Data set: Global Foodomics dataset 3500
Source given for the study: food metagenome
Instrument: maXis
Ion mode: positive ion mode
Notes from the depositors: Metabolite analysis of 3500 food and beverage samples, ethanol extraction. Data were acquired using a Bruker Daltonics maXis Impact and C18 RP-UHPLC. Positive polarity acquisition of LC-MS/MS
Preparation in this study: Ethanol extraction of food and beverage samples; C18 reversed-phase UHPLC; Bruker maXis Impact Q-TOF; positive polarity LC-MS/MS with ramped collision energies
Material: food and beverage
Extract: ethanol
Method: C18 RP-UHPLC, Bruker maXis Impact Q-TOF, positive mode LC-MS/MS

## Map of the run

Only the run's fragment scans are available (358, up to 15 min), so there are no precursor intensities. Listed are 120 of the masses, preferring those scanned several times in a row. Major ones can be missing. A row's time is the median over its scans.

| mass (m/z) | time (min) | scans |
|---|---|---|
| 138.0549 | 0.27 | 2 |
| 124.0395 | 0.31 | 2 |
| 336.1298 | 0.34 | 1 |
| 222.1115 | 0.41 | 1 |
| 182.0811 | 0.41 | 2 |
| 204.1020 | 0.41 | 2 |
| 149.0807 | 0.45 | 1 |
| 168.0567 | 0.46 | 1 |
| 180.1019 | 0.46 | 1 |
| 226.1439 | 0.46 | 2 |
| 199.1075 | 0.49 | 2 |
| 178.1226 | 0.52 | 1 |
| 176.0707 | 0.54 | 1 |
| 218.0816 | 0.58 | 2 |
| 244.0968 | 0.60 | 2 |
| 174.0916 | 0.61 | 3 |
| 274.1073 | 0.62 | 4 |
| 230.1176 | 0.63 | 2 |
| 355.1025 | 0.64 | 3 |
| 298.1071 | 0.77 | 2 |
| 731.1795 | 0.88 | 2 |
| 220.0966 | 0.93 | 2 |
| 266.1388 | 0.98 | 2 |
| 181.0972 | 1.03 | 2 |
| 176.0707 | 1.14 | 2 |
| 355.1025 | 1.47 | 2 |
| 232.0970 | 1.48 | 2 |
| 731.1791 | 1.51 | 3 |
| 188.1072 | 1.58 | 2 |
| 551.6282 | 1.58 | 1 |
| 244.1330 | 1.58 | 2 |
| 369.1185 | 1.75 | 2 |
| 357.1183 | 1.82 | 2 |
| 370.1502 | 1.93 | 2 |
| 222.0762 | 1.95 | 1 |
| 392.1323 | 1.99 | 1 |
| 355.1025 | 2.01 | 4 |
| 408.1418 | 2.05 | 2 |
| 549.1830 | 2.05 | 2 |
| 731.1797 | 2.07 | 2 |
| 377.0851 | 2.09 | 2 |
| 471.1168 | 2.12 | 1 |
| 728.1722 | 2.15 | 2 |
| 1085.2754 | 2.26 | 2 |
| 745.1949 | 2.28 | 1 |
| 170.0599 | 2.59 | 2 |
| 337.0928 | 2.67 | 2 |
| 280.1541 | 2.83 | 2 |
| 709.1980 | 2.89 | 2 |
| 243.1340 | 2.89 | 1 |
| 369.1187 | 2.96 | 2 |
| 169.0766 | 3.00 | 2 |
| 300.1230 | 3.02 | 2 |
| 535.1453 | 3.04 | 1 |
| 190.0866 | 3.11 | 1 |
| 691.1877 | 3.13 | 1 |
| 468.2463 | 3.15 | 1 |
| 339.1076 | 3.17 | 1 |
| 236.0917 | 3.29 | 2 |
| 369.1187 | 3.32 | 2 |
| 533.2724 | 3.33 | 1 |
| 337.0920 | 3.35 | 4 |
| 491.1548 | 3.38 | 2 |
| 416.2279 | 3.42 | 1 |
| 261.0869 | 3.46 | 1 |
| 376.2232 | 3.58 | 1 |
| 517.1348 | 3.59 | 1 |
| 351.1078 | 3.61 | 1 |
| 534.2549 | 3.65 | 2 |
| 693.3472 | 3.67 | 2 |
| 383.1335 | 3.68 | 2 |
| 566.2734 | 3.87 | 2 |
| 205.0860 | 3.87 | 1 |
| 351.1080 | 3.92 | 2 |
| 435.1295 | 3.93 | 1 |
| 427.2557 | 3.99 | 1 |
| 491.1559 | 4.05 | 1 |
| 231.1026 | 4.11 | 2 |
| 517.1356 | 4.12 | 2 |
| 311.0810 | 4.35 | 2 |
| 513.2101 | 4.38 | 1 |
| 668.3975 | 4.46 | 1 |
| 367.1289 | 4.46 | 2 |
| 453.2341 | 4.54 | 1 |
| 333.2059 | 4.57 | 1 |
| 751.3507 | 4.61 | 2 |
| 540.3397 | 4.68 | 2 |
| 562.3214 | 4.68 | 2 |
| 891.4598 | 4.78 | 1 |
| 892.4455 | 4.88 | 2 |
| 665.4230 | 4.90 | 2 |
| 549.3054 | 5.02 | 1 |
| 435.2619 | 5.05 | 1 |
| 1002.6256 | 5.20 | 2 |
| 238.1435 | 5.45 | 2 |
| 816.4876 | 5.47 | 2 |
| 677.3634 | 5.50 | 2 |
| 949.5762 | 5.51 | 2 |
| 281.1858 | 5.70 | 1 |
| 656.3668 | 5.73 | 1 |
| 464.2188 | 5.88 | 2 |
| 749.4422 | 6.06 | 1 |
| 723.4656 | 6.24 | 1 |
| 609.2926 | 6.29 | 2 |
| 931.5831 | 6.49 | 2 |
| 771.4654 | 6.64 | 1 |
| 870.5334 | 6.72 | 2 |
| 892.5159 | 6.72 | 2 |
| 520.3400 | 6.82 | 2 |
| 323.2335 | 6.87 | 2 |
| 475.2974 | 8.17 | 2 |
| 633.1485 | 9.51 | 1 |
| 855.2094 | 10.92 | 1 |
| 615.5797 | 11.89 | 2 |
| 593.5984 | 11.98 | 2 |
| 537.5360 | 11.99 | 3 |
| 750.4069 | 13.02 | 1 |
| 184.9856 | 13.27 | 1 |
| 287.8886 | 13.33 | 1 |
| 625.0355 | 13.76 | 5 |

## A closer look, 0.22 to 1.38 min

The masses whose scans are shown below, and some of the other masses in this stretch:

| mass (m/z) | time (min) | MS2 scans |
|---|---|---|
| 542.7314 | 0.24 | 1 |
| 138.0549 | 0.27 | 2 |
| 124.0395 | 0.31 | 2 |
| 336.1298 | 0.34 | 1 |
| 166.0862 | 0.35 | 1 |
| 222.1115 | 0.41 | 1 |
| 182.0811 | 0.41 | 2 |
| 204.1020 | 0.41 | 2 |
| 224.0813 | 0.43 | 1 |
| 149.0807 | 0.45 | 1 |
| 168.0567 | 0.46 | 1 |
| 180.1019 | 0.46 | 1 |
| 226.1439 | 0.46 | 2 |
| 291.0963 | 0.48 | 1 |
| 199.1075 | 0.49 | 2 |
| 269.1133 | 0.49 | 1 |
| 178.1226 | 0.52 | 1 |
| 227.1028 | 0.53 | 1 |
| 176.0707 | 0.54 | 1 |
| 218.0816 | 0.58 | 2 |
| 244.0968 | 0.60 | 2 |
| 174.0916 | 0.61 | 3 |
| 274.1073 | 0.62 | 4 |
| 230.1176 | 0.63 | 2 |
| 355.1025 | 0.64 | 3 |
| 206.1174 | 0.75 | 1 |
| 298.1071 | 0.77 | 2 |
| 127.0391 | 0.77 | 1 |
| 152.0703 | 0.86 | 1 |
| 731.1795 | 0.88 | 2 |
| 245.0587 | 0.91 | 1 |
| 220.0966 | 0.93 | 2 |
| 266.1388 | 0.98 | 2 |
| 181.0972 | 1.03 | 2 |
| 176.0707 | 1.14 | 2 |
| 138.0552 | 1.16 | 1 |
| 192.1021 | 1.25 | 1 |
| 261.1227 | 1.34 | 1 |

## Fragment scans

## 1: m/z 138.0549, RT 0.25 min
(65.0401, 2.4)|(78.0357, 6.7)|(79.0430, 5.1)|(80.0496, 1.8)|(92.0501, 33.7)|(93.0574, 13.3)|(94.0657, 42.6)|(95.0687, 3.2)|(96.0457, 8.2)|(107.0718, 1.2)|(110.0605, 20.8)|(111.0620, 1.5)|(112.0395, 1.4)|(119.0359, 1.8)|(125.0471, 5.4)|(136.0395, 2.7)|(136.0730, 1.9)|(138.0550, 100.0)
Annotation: Ion formula C7H8NO2+; adduct and structure open. (p = 1.00). Class: Pyridines and derivatives.
Peak assignments: 80.0496 = C5H6N+ loss of C2H2O2 | 92.0501 = C6H6N+ loss of CH2O2 | 93.0574 = C6H7N+• | 94.0657 = C6H8N+ loss of CO2 | 110.0605 = C6H8NO+ loss of CO | 125.0471 = C6H7NO2+• | 138.0550 = precursor

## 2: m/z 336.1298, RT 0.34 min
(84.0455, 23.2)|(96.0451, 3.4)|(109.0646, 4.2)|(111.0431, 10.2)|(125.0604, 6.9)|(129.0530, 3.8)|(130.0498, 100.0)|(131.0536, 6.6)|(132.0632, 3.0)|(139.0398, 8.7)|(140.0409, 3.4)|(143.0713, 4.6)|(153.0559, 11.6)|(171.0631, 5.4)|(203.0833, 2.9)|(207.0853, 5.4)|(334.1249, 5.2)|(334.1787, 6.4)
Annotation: Fragments with one fitting formula: 139.0398 C7H7O3+, 130.0498 C5H8NO3+, 125.0604 C7H9O2+. No formula scored well. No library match.

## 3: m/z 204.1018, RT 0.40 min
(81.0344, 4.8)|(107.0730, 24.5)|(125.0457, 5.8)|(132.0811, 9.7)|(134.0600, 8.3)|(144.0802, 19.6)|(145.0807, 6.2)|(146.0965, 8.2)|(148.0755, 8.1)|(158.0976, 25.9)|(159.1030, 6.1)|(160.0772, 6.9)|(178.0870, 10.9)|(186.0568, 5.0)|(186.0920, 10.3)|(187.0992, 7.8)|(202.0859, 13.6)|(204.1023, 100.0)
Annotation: Ion formula C12H14NO2+; adduct and structure open. (p = 0.99).
Possible structures for C12H13NO2 [M+H]+ (probability): Cc1ccc(Cc2ccc(CO)o2)cn1 (in silico) 0.11 | something else 0.89
Peak assignments: 81.0344 = C5H5O+ loss of C7H9NO | 107.0730 = C7H9N+• | 132.0811 = C9H10N+ loss of C3H4O2 | 134.0600 = C8H8NO+ loss of C4H6O | 144.0802 = C10H10N+ loss of C2H4O2 | 146.0965 = C10H12N+ loss of C2H2O2 | 148.0755 = C9H10NO+ loss of C3H4O | 178.0870 = C10H12NO2+ loss of C2H2 | 186.0920 = C12H12NO+ loss of H2O | 187.0992 = C12H13NO+• | 204.1023 = precursor

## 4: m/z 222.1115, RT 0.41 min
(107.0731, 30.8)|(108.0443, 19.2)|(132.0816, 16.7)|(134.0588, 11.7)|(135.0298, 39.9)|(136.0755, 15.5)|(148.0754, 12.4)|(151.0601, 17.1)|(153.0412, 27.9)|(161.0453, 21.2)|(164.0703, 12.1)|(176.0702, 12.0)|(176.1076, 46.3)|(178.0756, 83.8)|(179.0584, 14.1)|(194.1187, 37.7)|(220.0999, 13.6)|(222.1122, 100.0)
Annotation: Likely formula C12H15NO3 ([M+H]+, ion C12H16NO3+). (p = 0.84).
Peak assignments: 107.0731 = C7H9N+• | 108.0443 = C6H6NO+ loss of C6H10O2 | 132.0816 = C9H10N+ loss of C3H6O3 | 136.0755 = C8H10NO+ loss of C4H6O2 | 148.0754 = C9H10NO+ loss of C3H6O2 | 153.0412 = C7H7NO3+• | 164.0703 = C9H10NO2+ loss of C3H6O | 176.0702 = C10H10NO2+ loss of C2H6O | 176.1076 = C11H14NO+ loss of CH2O2 | 179.0584 = C9H9NO3+• | 194.1187 = C11H16NO2+ loss of CO | 222.1122 = precursor

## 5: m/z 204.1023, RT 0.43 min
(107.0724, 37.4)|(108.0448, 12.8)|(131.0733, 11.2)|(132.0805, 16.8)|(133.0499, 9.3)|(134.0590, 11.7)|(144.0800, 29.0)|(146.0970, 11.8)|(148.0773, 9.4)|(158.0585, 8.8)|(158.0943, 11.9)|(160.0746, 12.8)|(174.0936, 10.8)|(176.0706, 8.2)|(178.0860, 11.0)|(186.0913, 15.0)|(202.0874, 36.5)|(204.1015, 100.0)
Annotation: Ion formula C12H14NO2+; adduct and structure open. (p = 0.97).
Peak assignments: 107.0724 = C7H9N+• | 108.0448 = C6H6NO+ loss of C6H8O | 131.0733 = C9H9N+• | 132.0805 = C9H10N+ loss of C3H4O2 | 144.0800 = C10H10N+ loss of C2H4O2 | 146.0970 = C10H12N+ loss of C2H2O2 | 176.0706 = C10H10NO2+ loss of C2H4 | 178.0860 = C10H12NO2+ loss of C2H2 | 186.0913 = C12H12NO+ loss of H2O | 204.1015 = precursor

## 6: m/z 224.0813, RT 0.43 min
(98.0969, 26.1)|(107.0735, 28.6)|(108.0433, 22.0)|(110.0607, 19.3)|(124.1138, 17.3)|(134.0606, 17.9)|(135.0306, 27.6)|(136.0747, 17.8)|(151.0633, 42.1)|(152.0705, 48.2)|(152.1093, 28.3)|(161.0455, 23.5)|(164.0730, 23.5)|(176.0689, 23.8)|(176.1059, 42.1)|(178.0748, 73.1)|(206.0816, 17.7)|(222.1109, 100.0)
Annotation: Neutral losses: CH2O2 to 178.0748. No formula scored well. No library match.

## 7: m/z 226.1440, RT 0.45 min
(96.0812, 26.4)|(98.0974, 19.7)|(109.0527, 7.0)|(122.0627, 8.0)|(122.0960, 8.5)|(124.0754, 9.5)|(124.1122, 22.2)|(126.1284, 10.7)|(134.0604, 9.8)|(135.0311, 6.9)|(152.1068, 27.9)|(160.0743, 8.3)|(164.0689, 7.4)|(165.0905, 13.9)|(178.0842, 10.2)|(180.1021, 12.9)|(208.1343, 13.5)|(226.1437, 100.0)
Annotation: Ion formula C12H20NO3+; adduct and structure open. (p = 0.97).
Peak assignments: 96.0812 = C6H10N+ loss of C6H10O3 | 98.0974 = C6H12N+ loss of C6H8O3 | 109.0527 = C6H7NO+• | 122.0960 = C8H12N+ loss of C4H8O3 | 124.0754 = C7H10NO+ loss of C5H10O2 | 124.1122 = C8H14N+ loss of C4H6O3 | 126.1284 = C8H16N+ loss of C4H4O3 | 152.1068 = C9H14NO+ loss of C3H6O2 | 165.0905 = C10H13O2+ loss of C2H7NO | 180.1021 = C10H14NO2+ loss of C2H6O | 208.1343 = C12H18NO2+ loss of H2O | 226.1437 = precursor

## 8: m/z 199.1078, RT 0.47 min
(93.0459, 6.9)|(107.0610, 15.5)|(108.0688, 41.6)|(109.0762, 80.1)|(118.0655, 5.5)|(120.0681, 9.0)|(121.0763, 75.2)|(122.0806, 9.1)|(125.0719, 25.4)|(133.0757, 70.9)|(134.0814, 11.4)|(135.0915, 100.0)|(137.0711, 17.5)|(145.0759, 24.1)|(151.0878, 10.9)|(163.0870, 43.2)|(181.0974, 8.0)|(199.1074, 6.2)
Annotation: Likely formula C9H14N2O3 ([M+H]+, ion C9H15N2O3+). (p = 1.00). Class: Diazines.
Possible structures for C9H14N2O3 [M+H]+ (probability): 2-Methyl-3-(2',3',4'-trihydroxybutyl)pyrazine, Cc1nccnc1CC(O)C(O)CO 0.36 | 4-(6-methylpyrazin-2-yl)butane-1,2,3-triol, Cc1cncc(CC(O)C(O)CO)n1 0.17 | something else 0.47
Peak assignments: 107.0610 = C6H7N2+ loss of C3H8O3 | 108.0688 = C6H8N2+• | 109.0762 = C6H9N2+ loss of C3H6O3 | 118.0655 = C8H8N+ | 121.0763 = C7H9N2+ loss of C2H6O3 | 125.0719 = C6H9N2O+ loss of C3H6O2 | 133.0757 = C8H9N2+ | 135.0915 = C8H11N2+ loss of CH2O2 + H2O | 137.0711 = C7H9N2O+ loss of C2H6O2 | 145.0759 = C9H9N2+ loss of 3 H2O | 163.0870 = C9H11N2O+ loss of 2 H2O | 181.0974 = C9H13N2O2+ loss of H2O | 199.1074 = precursor

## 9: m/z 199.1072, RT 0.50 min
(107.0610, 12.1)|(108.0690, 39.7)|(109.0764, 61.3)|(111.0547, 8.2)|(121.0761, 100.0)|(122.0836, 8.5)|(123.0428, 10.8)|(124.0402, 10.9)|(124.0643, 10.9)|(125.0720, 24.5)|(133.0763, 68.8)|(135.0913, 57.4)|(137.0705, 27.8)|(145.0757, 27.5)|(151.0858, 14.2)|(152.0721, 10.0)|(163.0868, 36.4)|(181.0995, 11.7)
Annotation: Likely formula C9H14N2O3 ([M+H]+, ion C9H15N2O3+). (p = 0.98). Class: Diazines.
Possible structures for C9H14N2O3 [M+H]+ (probability): 2-Methyl-3-(2',3',4'-trihydroxybutyl)pyrazine, Cc1nccnc1CC(O)C(O)CO 0.36 | 4-(6-methylpyrazin-2-yl)butane-1,2,3-triol, Cc1cncc(CC(O)C(O)CO)n1 0.17 | something else 0.47
Peak assignments: 107.0610 = C6H7N2+ loss of C3H8O3 | 108.0690 = C6H8N2+• | 109.0764 = C6H9N2+ loss of C3H6O3 | 111.0547 = C5H7N2O+ loss of C4H8O2 | 121.0761 = C7H9N2+ loss of C2H6O3 | 124.0402 = C6H6NO2+ loss of C3H9NO | 125.0720 = C6H9N2O+ loss of C3H6O2 | 133.0763 = C8H9N2+ | 135.0913 = C8H11N2+ loss of CH2O2 + H2O | 137.0705 = C7H9N2O+ loss of C2H6O2 | 145.0757 = C9H9N2+ loss of 3 H2O | 151.0858 = C8H11N2O+ loss of CH4O2 | 163.0868 = C9H11N2O+ loss of 2 H2O

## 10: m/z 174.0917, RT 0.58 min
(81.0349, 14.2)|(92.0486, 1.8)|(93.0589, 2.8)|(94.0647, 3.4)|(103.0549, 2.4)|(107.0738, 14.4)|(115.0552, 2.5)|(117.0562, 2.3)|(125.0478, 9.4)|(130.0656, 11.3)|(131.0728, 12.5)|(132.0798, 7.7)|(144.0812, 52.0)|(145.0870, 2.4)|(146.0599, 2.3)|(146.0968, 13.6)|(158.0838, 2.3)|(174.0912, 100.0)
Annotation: Ion formula C11H12NO+; adduct and structure open. (p = 0.99).
Possible structures (probability): C[n+]1cccc(Cc2ccco2)c1 as [M]+ (in silico) 0.06 | 5-(furan-2-ylmethyl)-2-methylpyridine, Cc1ccc(Cc2ccco2)cn1 as [M+H]+ 0.04 | something else 0.90
Peak assignments: 94.0647 = C6H8N+ loss of C5H4O | 103.0549 = C8H7+ loss of C3H5NO | 107.0738 = C7H9N+• | 115.0552 = C9H7+ loss of C2H5NO | 130.0656 = C9H8N+ loss of C2H4O | 131.0728 = C9H9N+• | 144.0812 = C10H10N+ loss of CH2O | 146.0599 = C9H8NO+ loss of C2H4 | 146.0968 = C10H12N+ loss of CO | 174.0912 = precursor

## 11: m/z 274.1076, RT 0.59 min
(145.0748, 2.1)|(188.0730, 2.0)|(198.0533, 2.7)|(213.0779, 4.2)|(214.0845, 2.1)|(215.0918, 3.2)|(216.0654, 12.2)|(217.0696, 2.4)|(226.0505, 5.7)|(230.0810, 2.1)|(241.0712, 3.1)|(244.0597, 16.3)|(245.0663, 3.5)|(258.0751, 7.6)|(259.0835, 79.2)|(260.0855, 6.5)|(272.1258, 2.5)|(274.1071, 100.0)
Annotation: Likely formula C15H15NO4 ([M+H]+, ion C15H16NO4+). (p = 0.97).
Peak assignments: 216.0654 = C12H10NO3+ loss of C3H6O | 226.0505 = C13H8NO3+ | 244.0597 = C13H10NO4+ loss of C2H6 | 259.0835 = C14H13NO4+• | 274.1071 = precursor

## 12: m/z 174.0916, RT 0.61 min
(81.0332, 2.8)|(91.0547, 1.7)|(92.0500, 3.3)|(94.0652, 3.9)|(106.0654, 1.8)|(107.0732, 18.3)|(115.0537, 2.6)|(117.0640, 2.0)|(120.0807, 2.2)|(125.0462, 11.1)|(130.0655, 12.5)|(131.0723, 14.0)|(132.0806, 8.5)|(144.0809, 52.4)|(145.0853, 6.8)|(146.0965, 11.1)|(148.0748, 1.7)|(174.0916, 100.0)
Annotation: Ion formula C11H12NO+; adduct and structure open. (p = 0.99).
Possible structures (probability): C[n+]1cccc(Cc2ccco2)c1 as [M]+ (in silico) 0.06 | 5-(furan-2-ylmethyl)-2-methylpyridine, Cc1ccc(Cc2ccco2)cn1 as [M+H]+ 0.04 | something else 0.90
Peak assignments: 81.0332 = C5H5O+ loss of C6H7N | 92.0500 = C6H6N+ loss of C5H6O | 94.0652 = C6H8N+ loss of C5H4O | 107.0732 = C7H9N+• | 115.0537 = C9H7+ loss of C2H5NO | 120.0807 = C8H10N+ loss of C3H2O | 130.0655 = C9H8N+ loss of C2H4O | 131.0723 = C9H9N+• | 132.0806 = C9H10N+ loss of C2H2O | 144.0809 = C10H10N+ loss of CH2O | 146.0965 = C10H12N+ loss of CO | 174.0916 = precursor

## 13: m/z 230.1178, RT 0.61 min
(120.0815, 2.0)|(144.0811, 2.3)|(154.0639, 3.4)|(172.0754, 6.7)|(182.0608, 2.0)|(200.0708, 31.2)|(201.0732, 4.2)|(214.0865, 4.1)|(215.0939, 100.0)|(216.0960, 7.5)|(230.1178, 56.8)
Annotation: Likely formula C14H15NO2 ([M+H]+, ion C14H16NO2+). (p = 0.98).
Peak assignments: 172.0754 = C11H10NO+ loss of C3H6O | 200.0708 = C12H10NO2+ loss of C2H6 | 214.0865 = C13H12NO2+ loss of CH4 | 215.0939 = C13H13NO2+• | 230.1178 = precursor

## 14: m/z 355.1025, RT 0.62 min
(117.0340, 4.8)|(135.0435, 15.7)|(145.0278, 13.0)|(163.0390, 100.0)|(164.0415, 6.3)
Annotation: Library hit: Chlorogenic Acid; C16H18O9; [M+H]+; OC1(C(=O)O)CC(O)C(O)C(OC(=O)C=Cc2ccc(O)c(O)c2)C1. Alternative with the same formula: Cryptochlorogenic acid (O=C(C=Cc1ccc(O)c(O)c1)OC1C(O)CC(O)(C(=O)O)CC1O).
Peak assignments: 117.0340 = C8H5O+ | 135.0435 = C8H7O2+ | 145.0278 = C9H5O2+ | 163.0390 = C9H7O3+ loss of C7H12O6

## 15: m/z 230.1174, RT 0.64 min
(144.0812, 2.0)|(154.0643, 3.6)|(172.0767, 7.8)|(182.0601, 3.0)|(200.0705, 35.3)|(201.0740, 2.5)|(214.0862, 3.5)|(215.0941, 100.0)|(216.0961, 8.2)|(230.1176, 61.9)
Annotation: Likely formula C14H15NO2 ([M+H]+, ion C14H16NO2+). (p = 0.98).
Peak assignments: 172.0767 = C11H10NO+ loss of C3H6O | 200.0705 = C12H10NO2+ loss of C2H6 | 215.0941 = C13H13NO2+• | 230.1176 = precursor

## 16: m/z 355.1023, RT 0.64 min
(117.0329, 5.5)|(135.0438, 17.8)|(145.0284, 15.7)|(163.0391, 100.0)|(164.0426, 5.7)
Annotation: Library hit: Chlorogenic Acid; C16H18O9; [M+H]+; O=C(C=Cc1ccc(O)c(O)c1)OC1CC(O)(C(=O)O)CC(O)C1O. Alternative with the same formula: Cryptochlorogenic acid (O=C(C=Cc1ccc(O)c(O)c1)OC1C(O)CC(O)(C(=O)O)CC1O).
Peak assignments: 117.0329 = C8H5O+ | 135.0438 = C8H7O2+ | 145.0284 = C9H5O2+ | 163.0391 = C9H7O3+ loss of C7H12O6

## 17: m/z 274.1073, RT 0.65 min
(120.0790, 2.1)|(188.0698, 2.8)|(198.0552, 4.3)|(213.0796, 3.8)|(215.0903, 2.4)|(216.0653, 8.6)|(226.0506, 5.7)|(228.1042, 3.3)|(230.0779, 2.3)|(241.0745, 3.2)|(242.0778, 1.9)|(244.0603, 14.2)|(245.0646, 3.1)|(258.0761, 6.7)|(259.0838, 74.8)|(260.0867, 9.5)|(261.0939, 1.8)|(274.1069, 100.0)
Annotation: Likely formula C15H15NO4 ([M+H]+, ion C15H16NO4+). (p = 0.98).
Peak assignments: 198.0552 = C12H8NO2+ loss of C3H8O2 | 216.0653 = C12H10NO3+ loss of C3H6O | 226.0506 = C13H8NO3+ | 244.0603 = C13H10NO4+ loss of C2H6 | 258.0761 = C14H12NO4+ loss of CH4 | 259.0838 = C14H13NO4+•

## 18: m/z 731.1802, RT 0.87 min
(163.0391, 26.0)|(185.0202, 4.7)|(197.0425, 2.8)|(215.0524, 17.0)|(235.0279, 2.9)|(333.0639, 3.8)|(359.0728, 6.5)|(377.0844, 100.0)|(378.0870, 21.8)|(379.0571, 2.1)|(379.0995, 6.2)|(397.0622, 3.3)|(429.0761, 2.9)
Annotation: Ion formula C32H36NaO18+; adduct and structure open. (p = 1.00).
Peak assignments: 163.0391 = C9H7O3+ | 185.0202 = C9H6NaO3+ | 215.0524 = C7H12NaO6+ | 359.0728 = C16H16NaO8+ | 377.0844 = C16H18NaO9+ | 379.0995 = C16H20NaO9+

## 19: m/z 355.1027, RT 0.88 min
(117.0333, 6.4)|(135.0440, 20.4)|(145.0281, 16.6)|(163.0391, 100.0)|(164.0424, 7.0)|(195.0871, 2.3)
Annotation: [M+H]+, C16H18O9, O=C(C=Cc1ccc(O)c(O)c1)OC1CC(O)(C(=O)O)CC(O)C1O, Chlorogenic Acid [level 2] The isomer Cryptochlorogenic acid (O=C(C=Cc1ccc(O)c(O)c1)OC1C(O)CC(O)(C(=O)O)CC1O) fits about as well.
Peak assignments: 117.0333 = C8H5O+ | 135.0440 = C8H7O2+ | 145.0281 = C9H5O2+ | 163.0391 = C9H7O3+ loss of C7H12O6

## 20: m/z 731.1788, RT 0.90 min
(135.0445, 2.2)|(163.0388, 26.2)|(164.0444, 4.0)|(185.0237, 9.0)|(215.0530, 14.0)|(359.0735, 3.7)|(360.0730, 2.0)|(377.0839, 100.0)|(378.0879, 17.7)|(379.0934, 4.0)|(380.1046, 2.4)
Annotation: Ion formula C32H36NaO18+; adduct and structure open. (p = 1.00).
Peak assignments: 163.0388 = C9H7O3+ | 215.0530 = C7H12NaO6+ | 377.0839 = C16H18NaO9+

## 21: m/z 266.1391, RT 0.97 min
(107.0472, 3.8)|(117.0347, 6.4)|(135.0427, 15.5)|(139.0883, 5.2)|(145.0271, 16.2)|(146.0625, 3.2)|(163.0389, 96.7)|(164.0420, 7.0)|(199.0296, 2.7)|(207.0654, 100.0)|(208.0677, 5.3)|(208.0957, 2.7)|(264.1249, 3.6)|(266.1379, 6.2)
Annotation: Putatively Caffeoylcholine (C14H20NO4, [M]+): C[N+](C)(C)CCOC(=O)C=Cc1ccc(O)c(O)c1.
Peak assignments: 163.0389 = C9H7O3+ caffeoyl acylium | 207.0654 = C11H11O4+ (piece *CCOC(=O)C=Cc1ccc(O)c(O)c1) | 266.1379 = precursor

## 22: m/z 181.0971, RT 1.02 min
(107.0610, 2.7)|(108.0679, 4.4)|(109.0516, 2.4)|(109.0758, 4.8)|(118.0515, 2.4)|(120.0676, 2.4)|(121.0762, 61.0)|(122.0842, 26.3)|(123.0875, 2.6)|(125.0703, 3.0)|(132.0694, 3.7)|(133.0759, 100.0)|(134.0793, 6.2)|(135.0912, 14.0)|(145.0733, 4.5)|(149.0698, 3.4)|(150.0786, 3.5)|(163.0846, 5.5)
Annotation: Ion formula C9H13N2O2+; adduct and structure open. (p = 1.00).
Peak assignments: 109.0758 = C6H9N2+ loss of C3H4O2 | 121.0762 = C7H9N2+ loss of C2H4O2 | 122.0842 = C7H10N2+• | 133.0759 = C8H9N2+ loss of CH4O2 | 135.0912 = C8H11N2+ loss of CH2O2

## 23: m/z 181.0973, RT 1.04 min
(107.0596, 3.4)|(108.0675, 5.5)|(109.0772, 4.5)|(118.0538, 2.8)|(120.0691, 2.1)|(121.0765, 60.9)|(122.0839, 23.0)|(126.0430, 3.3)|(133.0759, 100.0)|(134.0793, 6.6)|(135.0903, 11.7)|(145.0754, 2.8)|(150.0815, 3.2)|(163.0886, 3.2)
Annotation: Ion formula C9H13N2O2+; adduct and structure open. (p = 1.00).
Peak assignments: 121.0765 = C7H9N2+ loss of C2H4O2 | 122.0839 = C7H10N2+• | 133.0759 = C8H9N2+ loss of CH4O2

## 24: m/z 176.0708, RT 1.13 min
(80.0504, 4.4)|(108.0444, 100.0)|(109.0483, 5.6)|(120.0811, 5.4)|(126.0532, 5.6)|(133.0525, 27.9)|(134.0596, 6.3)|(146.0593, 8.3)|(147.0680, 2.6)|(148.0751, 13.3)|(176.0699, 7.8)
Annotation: Likely formula C10H9NO2 ([M+H]+, ion C10H10NO2+). (p = 0.97).
Possible structures for C10H9NO2 [M+H]+ (probability): Oc1ccc(Cc2ccco2)nc1 (in silico) 0.17 | something else 0.83
Peak assignments: 80.0504 = C5H6N+ loss of C5H4O2 | 108.0444 = C6H6NO+ loss of C4H4O | 120.0811 = C8H10N+ loss of C2O2 | 133.0525 = C8H7NO+• | 134.0596 = C8H8NO+ loss of C2H2O | 146.0593 = C9H8NO+ loss of CH2O | 148.0751 = C9H10NO+ loss of CO | 176.0699 = precursor

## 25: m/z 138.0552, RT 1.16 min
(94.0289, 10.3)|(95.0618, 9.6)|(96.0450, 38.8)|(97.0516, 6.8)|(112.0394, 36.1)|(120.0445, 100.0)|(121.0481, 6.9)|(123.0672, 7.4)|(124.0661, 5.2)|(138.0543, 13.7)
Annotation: Ion formula C7H8NO2+; adduct and structure open. (p = 1.00).
Peak assignments: 94.0289 = C5H4NO+ loss of C2H4O | 96.0450 = C5H6NO+ loss of C2H2O | 112.0394 = C5H6NO2+ loss of C2H2 | 120.0445 = C7H6NO+ loss of H2O | 138.0543 = precursor

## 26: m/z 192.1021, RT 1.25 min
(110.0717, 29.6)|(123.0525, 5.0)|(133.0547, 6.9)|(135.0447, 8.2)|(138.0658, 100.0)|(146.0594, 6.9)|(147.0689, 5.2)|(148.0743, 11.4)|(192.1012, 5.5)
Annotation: Ion formula C11H14NO2+; adduct and structure open. This scan alone may not settle the call. Some main peaks are unassigned, so the spectrum may be mixed.

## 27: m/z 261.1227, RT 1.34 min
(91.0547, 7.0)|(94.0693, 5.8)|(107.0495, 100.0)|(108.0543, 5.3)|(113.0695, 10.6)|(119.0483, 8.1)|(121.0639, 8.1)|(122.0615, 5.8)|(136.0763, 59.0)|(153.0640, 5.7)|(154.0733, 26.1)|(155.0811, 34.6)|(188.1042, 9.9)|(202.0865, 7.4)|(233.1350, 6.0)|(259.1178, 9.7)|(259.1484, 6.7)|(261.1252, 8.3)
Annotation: Likely cyclo(tyrosyl-prolyl), O=C1NC(Cc2ccc(O)cc2)C(=O)N2CCCC12 or a close isomer (C14H16N2O3, [M+H]+). (p = 0.86). Class: Carboxylic acids and derivatives.
Peak assignments: 91.0547 = C7H7+ loss of C7H10N2O3 | 107.0495 = C7H7O+ loss of C7H10N2O2 | 119.0483 = C8H7O+ loss of C6H10N2O2 | 136.0763 = C8H10NO+ loss of C6H7NO2 | 154.0733 = C7H10N2O2+• | 155.0811 = C7H11N2O2+ loss of C7H6O | 202.0865 = C12H12NO2+ loss of C2H5NO

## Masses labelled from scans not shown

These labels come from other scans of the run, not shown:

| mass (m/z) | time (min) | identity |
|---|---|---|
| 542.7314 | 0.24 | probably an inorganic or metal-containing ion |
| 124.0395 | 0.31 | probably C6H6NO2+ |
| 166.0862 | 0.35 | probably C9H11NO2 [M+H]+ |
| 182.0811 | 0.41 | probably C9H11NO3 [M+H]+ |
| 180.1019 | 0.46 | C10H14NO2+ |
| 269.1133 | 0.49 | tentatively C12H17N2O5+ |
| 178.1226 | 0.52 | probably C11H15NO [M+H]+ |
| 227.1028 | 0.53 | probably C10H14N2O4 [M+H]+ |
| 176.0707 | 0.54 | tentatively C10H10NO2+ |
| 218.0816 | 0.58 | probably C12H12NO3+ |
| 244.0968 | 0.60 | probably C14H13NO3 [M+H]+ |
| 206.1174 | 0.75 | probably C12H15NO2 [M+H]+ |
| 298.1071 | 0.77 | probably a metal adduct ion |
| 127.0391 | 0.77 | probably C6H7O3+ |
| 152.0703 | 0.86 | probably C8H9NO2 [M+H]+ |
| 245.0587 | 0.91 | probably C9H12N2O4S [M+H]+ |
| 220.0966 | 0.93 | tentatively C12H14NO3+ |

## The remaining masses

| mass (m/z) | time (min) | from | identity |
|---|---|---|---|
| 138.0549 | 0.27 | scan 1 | C7H8NO2+ |
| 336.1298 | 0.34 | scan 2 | no label |
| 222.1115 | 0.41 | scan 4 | probably C12H15NO3 [M+H]+ |
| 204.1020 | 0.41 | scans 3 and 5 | C12H14NO2+ |
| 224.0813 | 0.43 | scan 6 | no label |
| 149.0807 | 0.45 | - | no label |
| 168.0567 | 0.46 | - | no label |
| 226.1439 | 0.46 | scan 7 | C12H20NO3+ |
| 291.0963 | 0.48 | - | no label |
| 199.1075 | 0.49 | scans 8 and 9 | probably C9H14N2O3 [M+H]+ |
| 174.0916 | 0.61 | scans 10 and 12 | C11H12NO+ |
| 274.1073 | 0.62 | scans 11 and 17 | probably C15H15NO4 [M+H]+ |
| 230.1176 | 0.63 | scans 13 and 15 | probably C14H15NO2 [M+H]+ |
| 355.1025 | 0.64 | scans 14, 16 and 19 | putatively Chlorogenic Acid or an isomer, C16H18O9 [M+H]+ |
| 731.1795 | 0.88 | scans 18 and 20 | C32H36NaO18+ |
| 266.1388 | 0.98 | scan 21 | putatively Caffeoylcholine, C14H20NO4 [M]+ |
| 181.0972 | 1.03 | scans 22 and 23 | C9H13N2O2+ |
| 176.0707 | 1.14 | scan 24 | probably C10H9NO2 [M+H]+ |
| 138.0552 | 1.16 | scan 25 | C7H8NO2+ |
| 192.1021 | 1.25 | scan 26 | probably C11H14NO2+ (the spectrum may be mixed) |
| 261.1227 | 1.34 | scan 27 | likely cyclo(tyrosyl-prolyl) or an isomer, C14H16N2O3 [M+H]+ |